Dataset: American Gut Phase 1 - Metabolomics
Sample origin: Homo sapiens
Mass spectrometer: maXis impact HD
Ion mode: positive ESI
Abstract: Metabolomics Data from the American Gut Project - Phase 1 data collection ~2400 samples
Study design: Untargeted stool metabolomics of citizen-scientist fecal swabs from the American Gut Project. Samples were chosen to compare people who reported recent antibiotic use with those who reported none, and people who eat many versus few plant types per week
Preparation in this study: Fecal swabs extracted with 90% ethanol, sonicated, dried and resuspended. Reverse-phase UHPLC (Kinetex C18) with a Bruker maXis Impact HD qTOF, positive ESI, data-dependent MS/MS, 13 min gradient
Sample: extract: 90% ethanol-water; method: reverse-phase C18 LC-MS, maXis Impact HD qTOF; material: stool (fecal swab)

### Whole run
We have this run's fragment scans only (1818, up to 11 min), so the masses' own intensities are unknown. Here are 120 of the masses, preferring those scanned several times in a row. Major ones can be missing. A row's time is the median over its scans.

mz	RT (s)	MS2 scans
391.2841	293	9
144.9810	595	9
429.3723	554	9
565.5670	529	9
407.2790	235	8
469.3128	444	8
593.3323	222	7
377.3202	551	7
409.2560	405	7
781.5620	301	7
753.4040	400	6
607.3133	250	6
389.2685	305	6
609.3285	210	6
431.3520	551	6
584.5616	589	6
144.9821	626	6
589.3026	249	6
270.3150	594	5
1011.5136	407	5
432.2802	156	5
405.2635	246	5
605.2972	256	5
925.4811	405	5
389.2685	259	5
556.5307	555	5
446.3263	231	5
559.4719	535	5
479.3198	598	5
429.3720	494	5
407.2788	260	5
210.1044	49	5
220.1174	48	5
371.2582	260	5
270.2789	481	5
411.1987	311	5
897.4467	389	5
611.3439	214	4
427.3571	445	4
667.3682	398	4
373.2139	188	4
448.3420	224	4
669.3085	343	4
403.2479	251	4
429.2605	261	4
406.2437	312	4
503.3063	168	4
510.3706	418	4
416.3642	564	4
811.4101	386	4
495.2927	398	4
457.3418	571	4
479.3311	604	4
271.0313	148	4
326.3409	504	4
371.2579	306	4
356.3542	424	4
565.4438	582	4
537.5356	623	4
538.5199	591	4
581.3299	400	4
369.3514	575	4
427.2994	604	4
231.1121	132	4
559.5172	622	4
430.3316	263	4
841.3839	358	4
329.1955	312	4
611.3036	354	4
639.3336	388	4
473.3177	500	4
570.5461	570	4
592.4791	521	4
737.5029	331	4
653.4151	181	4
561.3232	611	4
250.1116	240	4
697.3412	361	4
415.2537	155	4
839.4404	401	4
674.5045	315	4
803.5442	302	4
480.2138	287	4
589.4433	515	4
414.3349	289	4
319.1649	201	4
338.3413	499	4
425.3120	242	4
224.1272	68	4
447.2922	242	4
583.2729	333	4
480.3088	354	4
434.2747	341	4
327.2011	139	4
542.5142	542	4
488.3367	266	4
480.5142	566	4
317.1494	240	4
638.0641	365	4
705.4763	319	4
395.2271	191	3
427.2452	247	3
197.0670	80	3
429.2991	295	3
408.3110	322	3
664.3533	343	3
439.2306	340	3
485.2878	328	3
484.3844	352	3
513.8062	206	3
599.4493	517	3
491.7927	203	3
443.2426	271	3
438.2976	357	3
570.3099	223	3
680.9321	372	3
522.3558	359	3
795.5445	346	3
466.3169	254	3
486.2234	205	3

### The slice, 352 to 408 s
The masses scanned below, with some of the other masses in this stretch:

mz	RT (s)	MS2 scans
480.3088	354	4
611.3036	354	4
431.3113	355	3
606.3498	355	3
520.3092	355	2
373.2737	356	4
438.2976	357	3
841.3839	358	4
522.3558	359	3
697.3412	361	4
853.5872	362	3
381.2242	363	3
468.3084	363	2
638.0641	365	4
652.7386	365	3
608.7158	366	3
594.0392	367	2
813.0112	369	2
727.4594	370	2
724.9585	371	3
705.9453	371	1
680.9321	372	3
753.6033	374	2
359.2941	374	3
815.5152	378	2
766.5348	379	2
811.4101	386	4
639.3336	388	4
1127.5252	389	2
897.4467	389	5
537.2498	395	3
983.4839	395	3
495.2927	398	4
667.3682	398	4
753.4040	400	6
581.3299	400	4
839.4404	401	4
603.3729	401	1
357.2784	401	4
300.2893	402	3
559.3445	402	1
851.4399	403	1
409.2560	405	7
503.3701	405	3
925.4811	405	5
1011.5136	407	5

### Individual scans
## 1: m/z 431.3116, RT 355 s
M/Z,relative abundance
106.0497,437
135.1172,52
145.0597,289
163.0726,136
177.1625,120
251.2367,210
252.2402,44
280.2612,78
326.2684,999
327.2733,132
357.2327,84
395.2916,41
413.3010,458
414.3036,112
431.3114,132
C22H43N2O6+; most likely C22H42N2O6 as [M+H]+. No structure assigned. (p = 0.97).
Fragment ions:
  106.0497: C3H8NO3+
  145.0597: C5H9N2O3+
  177.1625: C13H21+
  251.2367: C17H31O+
  280.2612: C18H34NO+
  326.2684: C19H36NO3+
  413.3010: C22H41N2O5+ (loss of H2O)
  431.3114: precursor
Chance of each structure for C22H42N2O6 [M+H]+:
  N-3-hydroxy-13-methyl-hexadecanoyl glycyl-serine, CC(C)CCCCCCCCCCCC(O)CC(=O)NCC(=O)NC(CO)C(=O)O (0.46)
  CCCCCCCCCCCCCCC(O)CC(=O)NCC(=O)NC(CO)C(=O)O (in silico) (0.04)
  something else (0.50)

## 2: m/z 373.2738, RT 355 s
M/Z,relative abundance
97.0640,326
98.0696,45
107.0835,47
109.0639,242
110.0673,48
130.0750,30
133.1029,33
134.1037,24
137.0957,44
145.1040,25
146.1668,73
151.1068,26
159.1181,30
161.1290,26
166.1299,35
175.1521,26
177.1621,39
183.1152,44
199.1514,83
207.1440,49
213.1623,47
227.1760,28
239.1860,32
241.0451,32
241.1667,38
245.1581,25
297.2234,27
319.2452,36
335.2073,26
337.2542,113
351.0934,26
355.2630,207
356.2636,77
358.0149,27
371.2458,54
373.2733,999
Ion formula C24H37O3+; adduct and structure open. (p = 0.99).
Fragment ions:
  97.0640: C6H9O+
  109.0639: C7H9O+
  137.0957: C9H13O+
  177.1621: C13H21+
  183.1152: C14H15+
  213.1623: C16H21+
  355.2630: C24H35O2+ (loss of H2O)
  373.2733: precursor
Chance of each structure for C24H36O3 [M+H]+:
  CC(=O)OCC(C)C1CCC2C3CCC4=CC(=O)CCC4(C)C3CCC12C (0.05)
  CCC1CCC2C3C(C(C)C(=O)O)CC4=CC(=O)CCC4(C)C3CCC12C (0.04)
  CC1C2=CC(=O)CCC2(C)C2CCC3(C)C(CCC(=O)O)CCC3C2C1C (0.03)
  something else (0.88)

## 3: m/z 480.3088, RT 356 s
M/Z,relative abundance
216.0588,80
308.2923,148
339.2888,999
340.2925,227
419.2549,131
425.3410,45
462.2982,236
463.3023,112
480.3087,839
lysophosphatidylethanolamine; LPE 18:1; C23H46NO7P; [M+H]+.
Fragment ions:
  308.2923: C20H38NO+
  339.2888: C21H39O3+
  419.2549: C21H40O6P+ (loss of C2H7NO)
  480.3087: precursor

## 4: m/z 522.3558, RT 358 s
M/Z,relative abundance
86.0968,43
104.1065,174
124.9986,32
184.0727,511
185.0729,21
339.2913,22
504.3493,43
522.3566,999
[M+H]+ of LPC 18:1, C26H52NO7P (rule-based lipid annotation).
Fragment ions:
  86.0968: C5H12N+
  104.1065: C5H14NO+
  124.9986: C2H6O4P+
  184.0727: C5H15NO4P+
  522.3566: precursor

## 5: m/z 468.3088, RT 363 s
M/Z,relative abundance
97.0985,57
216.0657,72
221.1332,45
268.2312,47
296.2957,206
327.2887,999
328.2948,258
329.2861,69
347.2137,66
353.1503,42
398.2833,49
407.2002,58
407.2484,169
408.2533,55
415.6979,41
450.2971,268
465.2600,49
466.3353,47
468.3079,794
lysophosphatidylethanolamine; LPE 17:0; C22H46NO7P; [M+H]+.
Fragment ions:
  327.2887: C20H39O3+
  450.2971: C22H45NO6P+ (loss of H2O)
  468.3079: precursor

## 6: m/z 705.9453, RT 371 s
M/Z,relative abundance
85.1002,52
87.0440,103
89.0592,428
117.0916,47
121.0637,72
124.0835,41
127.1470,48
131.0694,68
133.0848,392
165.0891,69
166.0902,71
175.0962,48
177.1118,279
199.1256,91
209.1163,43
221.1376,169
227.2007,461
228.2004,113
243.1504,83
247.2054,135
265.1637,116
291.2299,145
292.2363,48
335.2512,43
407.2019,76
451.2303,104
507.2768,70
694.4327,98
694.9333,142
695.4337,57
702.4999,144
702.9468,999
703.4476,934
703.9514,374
Small ions: 89.0592 C4H9O2+, 87.0440 C4H7O2+, 85.1002 C6H13+.

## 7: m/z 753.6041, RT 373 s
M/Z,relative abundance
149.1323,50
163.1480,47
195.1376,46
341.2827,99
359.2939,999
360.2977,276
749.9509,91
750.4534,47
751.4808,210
Ion formula C48H81O6+; adduct and structure open. (p = 1.00).
Fragment ions:
  149.1323: C11H17+
  163.1480: C12H19+
  195.1376: C12H19O2+
  341.2827: C24H37O+
  359.2939: C24H39O2+

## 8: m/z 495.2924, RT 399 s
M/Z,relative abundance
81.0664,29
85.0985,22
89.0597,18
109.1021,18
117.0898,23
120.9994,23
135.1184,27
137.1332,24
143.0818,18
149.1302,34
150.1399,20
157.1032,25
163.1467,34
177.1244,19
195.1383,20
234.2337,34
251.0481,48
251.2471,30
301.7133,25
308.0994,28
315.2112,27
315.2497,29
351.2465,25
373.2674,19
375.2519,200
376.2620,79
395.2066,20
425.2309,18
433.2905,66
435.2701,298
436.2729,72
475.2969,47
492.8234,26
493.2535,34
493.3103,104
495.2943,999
Losses from the precursor: C2H4O2 to 435.2701. Small ions: 163.1467 C12H19+, 89.0597 C4H9O2+.

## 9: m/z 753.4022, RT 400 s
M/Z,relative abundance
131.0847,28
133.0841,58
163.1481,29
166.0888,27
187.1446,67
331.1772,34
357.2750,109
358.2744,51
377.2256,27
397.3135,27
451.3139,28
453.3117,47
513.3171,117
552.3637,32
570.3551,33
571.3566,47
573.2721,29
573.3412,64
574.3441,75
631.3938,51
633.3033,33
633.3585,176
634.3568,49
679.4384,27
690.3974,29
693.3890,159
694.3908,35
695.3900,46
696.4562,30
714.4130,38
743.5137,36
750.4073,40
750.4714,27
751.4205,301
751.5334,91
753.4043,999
Small ions: 163.1481 C12H19+, 131.0847 C10H11+.

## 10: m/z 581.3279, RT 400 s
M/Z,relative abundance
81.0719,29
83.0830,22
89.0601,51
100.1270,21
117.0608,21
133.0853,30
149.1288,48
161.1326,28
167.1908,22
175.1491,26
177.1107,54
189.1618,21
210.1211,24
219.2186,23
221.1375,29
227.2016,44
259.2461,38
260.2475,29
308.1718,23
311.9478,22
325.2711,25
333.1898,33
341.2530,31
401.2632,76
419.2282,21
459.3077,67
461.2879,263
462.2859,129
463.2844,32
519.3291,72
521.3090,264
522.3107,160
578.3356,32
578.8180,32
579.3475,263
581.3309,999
Losses from the precursor: C6H12O6 to 401.2632. Small ions: 161.1326 C12H17+, 133.0853 C6H13O3+, 89.0601 C4H9O2+.

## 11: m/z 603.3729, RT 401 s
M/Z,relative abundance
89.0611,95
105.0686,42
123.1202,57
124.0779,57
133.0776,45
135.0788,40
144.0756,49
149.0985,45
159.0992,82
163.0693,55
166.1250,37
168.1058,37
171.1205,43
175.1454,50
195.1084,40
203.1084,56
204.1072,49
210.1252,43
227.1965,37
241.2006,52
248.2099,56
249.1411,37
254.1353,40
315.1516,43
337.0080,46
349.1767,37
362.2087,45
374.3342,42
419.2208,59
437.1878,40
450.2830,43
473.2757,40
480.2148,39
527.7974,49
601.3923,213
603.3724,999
Ion formula probably C29H56NaO11+. This ion alone may not settle the call.

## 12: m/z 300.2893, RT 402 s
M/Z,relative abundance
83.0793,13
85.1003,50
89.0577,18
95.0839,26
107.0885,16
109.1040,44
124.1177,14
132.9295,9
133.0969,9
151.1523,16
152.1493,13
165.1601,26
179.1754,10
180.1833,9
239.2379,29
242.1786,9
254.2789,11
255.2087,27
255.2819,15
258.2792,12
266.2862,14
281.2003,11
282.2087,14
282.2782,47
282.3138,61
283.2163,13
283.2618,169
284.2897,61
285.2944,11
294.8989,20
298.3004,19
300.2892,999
Likely Palmitoylethanolamide, CCCCCCCCCCCCCCCC(=O)NCCO or a close isomer (C18H37NO2, [M+H]+).

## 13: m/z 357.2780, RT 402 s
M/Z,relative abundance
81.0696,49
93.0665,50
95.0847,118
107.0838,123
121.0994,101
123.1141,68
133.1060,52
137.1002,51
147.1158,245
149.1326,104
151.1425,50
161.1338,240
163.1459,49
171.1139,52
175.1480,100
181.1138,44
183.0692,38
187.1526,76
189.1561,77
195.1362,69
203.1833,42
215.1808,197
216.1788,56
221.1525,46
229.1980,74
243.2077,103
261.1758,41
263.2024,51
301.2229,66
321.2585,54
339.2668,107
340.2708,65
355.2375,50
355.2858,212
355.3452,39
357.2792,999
Losses from the precursor: H2O to 339.2668. Small ions: 147.1158 C11H15+, 95.0847 C7H11+, 81.0696 C6H9+.

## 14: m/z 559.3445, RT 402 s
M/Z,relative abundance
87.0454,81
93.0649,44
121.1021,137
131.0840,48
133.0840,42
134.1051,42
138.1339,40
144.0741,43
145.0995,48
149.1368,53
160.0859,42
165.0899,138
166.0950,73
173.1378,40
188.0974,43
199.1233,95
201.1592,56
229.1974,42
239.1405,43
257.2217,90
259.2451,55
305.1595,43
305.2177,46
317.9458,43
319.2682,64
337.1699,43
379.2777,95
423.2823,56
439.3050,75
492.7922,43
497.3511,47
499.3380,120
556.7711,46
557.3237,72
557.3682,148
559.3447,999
Ion formula C27H52NaO10+; adduct and structure open. This ion alone may not settle the call.

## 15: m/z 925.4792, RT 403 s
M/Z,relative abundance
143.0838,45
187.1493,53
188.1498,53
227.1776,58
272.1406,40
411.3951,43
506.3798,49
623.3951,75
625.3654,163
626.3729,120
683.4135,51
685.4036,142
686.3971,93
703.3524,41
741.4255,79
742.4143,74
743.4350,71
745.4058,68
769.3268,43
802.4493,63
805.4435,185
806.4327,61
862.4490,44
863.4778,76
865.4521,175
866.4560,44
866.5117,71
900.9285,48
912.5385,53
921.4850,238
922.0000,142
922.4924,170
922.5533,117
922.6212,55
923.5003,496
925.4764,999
Ion formula probably C48H69N4O14+. (p = 0.58).
Fragment ions:
  227.1776: C17H23+
  411.3951: C30H51+
  626.3729: C29H56NO13+
  686.3971: C37H56N3O9+
  769.3268: C38H49N4O13+
  802.4493: C47H64NO10+
  805.4435: C42H65N2O13+
  806.4327: C45H62N2O11+•
  862.4490: C47H64N3O12+ (loss of CH5NO2)
  863.4778: C47H67N4O11+ (loss of CH2O3)
  865.4521: C46H65N4O12+ (loss of C2H4O2)
  925.4764: precursor
Chance of each structure for C48H68N4O14 [M+H]+:
  COC(CC1OC(=O)CC(O)CCCC(OC(C)=O)CC(C)c2coc(n2)-c2coc(n2)-c2coc(n2)C=CCC(OC)C1C)C(C)CCC(=O)C(C)C(OC(C)=O)C(C)C=CN(C)C=O (in silico) (0.05)
  COC(CC1OC(=O)CC(OC(C)=O)CCCC(O)CC(C)c2coc(n2)-c2coc(n2)-c2coc(n2)C=CCC(OC)C1C)C(C)CCC(=O)C(C)C(OC(C)=O)C(C)C=CN(C)C=O (in silico) (0.03)
  COC(CC1OC(=O)CC(OC(C)=O)CCCC(=O)CC(C)c2coc(n2)-c2coc(n2)-c2coc(n2)C=CCC(OC)C1C)C(C)CCC(O)C(C)C(OC(C)=O)C(C)C=CN(C)C=O (in silico) (0.03)
  something else (0.89)

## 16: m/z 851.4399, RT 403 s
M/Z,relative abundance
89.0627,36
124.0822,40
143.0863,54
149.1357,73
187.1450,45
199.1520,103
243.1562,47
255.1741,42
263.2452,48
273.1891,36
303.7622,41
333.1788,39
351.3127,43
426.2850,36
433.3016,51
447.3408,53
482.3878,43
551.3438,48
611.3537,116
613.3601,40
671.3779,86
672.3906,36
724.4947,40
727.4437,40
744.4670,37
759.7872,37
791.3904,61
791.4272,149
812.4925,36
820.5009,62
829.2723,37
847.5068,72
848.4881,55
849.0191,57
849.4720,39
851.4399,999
Ion formula probably C42H68NaO16+. This scan alone may not settle the call.

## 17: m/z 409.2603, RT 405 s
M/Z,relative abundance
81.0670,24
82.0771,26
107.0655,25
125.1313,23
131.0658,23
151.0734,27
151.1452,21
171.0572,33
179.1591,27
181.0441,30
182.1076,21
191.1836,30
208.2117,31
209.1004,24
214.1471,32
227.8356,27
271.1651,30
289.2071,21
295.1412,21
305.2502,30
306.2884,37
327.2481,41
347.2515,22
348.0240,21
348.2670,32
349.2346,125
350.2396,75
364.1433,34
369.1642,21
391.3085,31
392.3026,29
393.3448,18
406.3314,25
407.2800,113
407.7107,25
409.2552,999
Ion formula probably C23H37O6+. This scan alone may not settle the call.

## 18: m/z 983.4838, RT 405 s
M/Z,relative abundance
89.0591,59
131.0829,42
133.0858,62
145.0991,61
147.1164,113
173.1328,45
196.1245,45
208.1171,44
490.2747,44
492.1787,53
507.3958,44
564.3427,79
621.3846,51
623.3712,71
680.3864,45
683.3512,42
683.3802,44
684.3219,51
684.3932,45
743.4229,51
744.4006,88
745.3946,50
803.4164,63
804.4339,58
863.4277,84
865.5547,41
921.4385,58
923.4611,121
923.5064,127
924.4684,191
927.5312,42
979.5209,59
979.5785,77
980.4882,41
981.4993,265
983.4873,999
Losses from the precursor: C2H4O2 to 923.4611, C6H12O6 to 803.4164. Small ions: 147.1164 C11H15+, 133.0858 C6H13O3+, 89.0591 C4H9O2+.

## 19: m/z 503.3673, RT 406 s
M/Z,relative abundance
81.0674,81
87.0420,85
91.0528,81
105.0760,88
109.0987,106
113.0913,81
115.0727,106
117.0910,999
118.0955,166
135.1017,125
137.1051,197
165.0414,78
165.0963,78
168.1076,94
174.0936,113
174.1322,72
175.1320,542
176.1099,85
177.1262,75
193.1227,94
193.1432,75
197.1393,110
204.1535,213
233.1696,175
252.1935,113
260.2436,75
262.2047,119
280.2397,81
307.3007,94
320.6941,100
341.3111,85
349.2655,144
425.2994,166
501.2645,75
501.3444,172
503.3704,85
Small ions: 135.1017 C6H15O3+, 117.0910 C6H13O2+.

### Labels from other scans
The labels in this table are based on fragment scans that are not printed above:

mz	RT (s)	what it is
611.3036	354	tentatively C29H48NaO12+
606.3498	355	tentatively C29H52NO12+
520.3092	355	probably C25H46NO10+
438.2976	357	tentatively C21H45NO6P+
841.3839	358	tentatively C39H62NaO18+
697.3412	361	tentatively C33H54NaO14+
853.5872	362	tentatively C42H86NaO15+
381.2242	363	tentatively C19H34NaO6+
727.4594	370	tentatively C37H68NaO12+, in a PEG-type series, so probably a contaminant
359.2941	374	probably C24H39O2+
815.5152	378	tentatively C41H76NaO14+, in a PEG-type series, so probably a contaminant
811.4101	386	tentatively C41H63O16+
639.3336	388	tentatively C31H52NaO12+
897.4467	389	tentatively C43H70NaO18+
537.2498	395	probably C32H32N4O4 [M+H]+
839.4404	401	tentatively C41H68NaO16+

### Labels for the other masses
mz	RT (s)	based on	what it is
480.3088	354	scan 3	LPE 18:1, C23H46NO7P [M+H]+
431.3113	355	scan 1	probably C22H42N2O6 [M+H]+
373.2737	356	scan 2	C24H37O3+
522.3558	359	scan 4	LPC 18:1, C26H52NO7P [M+H]+
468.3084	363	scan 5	LPE 17:0, C22H46NO7P [M+H]+
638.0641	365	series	likely a PEG-type polymer or detergent, one of a series with steps of C2H4O
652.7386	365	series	likely a PEG-type polymer or detergent, one of a series with steps of C2H4O
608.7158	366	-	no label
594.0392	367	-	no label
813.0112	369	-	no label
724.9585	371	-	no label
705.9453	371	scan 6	no label
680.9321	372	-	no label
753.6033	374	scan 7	C48H81O6+
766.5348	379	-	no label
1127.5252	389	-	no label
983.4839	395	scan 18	no label
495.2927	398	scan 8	no label
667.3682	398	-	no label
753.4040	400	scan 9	no label
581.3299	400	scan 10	no label
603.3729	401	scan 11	tentatively C29H56NaO11+
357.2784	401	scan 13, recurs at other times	no label (perhaps background, or a peak's tail)
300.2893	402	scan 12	likely Palmitoylethanolamide or an isomer, C18H37NO2 [M+H]+
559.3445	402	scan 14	probably C27H52NaO10+
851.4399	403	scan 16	tentatively C42H68NaO16+
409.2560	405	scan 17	tentatively C23H37O6+
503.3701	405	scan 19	no label
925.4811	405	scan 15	tentatively C48H69N4O14+
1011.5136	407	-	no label